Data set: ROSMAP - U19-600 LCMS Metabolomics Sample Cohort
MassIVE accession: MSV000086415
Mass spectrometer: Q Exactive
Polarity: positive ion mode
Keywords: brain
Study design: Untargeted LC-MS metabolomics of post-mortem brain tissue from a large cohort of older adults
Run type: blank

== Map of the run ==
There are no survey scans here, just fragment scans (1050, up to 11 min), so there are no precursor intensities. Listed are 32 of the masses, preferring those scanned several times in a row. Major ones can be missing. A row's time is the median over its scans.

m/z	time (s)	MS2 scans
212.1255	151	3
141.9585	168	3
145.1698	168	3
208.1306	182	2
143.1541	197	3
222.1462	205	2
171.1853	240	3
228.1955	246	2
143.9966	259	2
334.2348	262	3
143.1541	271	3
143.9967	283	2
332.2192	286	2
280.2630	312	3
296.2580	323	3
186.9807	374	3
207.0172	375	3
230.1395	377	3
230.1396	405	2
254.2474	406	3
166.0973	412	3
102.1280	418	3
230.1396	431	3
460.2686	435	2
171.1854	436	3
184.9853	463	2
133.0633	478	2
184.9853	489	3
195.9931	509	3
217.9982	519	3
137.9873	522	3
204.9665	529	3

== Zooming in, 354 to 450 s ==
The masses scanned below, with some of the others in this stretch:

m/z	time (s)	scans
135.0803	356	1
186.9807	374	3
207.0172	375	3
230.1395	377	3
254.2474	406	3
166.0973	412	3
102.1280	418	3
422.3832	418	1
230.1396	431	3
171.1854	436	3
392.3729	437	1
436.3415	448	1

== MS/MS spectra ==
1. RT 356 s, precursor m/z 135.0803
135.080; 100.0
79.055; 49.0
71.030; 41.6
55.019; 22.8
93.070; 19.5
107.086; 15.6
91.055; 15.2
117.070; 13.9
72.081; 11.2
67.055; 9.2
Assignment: Composition C9H11O+; not identified further. Confidence 1.00.
Annotated peaks:
- 55.019 C3H3O+
- 67.055 C5H7+
- 79.055 C6H7+
- 91.055 C7H7+
- 93.070 C7H9+
- 107.086 C8H11+
- 117.070 C9H9+
- 135.080 precursor

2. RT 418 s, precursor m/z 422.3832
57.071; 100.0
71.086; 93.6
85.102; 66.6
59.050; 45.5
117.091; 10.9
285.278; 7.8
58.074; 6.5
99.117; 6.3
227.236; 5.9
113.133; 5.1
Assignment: Likely formula C23H48O5 ([M+NH4]+, ion C23H52NO5+). Confidence 0.98. Likely class: Organooxygen compounds.
Annotated peaks:
- 57.071 C4H9+
- 59.050 C3H7O+
- 71.086 C5H11+
- 85.102 C6H13+
- 99.117 C7H15+
- 113.133 C8H17+
- 117.091 C6H13O2+
- 227.236 C15H31O+
Candidates for C23H48O5 [M+NH4]+, with the chance of each:
- CCCCCCCCCCCCOCC(C)OCC(C)OCC(C)OCCO (in silico), p=14%
- CCCCCCCCCCCCOCC(C)OCC(C)OCCOCC(C)O (in silico), p=3%
- other, p=83%

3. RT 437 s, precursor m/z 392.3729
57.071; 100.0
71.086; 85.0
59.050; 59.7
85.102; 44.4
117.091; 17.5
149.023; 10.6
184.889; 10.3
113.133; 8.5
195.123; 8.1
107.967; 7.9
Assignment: Likely formula C22H46O4 ([M+NH4]+, ion C22H50NO4+). Confidence 0.94. Likely class: Organooxygen compounds.
Annotated peaks:
- 57.071 C4H9+
- 59.050 C3H7O+
- 71.086 C5H11+
- 85.102 C6H13+
- 113.133 C8H17+
- 117.091 C6H13O2+
Candidates for C22H46O4 [M+NH4]+, with the chance of each:
- CCCCCCCCCCCCCOCC(C)OCC(C)OCC(C)O (in silico), p=10%
- other, p=90%

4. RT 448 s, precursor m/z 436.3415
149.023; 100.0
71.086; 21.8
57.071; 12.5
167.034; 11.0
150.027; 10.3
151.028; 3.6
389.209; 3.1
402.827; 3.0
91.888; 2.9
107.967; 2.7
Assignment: Likely formula C26H42O4 ([M+NH4]+, ion C26H46NO4+). Confidence 0.91. Likely class: Benzene and substituted derivatives.
Annotated peaks:
- 57.071 C4H9+
- 71.086 C5H11+
- 149.023 C8H5O3+
- 167.034 C8H7O4+
Candidates for C26H42O4 [M+NH4]+, with the chance of each:
- Dinonyl phthalate, CCCCCCCCCOC(=O)c1ccccc1C(=O)OCCCCCCCCC, p=11%
- Octyl decyl phthalate, CCCCCCCCCCOC(=O)c1ccccc1C(=O)OCCCCCCCC, p=5%
- 1-O-heptyl 2-O-undecyl benzene-1,2-dicarboxylate, CCCCCCCCCCCOC(=O)c1ccccc1C(=O)OCCCCCCC, p=4%
- bis(2-ethylheptyl) benzene-1,2-dicarboxylate, CCCCCC(CC)COC(=O)c1ccccc1C(=O)OCC(CC)CCCCC, p=3%
- other, p=77%

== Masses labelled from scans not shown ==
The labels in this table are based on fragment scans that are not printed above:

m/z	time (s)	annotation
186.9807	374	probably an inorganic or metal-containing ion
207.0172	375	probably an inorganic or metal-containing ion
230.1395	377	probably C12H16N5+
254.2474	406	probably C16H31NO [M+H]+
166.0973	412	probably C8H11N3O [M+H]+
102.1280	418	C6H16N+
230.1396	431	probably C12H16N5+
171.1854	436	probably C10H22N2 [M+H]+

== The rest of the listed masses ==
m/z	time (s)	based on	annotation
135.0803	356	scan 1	C9H11O+
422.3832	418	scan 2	probably C23H48O5 [M+NH4]+
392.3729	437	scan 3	probably C22H46O4 [M+NH4]+
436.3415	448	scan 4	probably C26H42O4 [M+NH4]+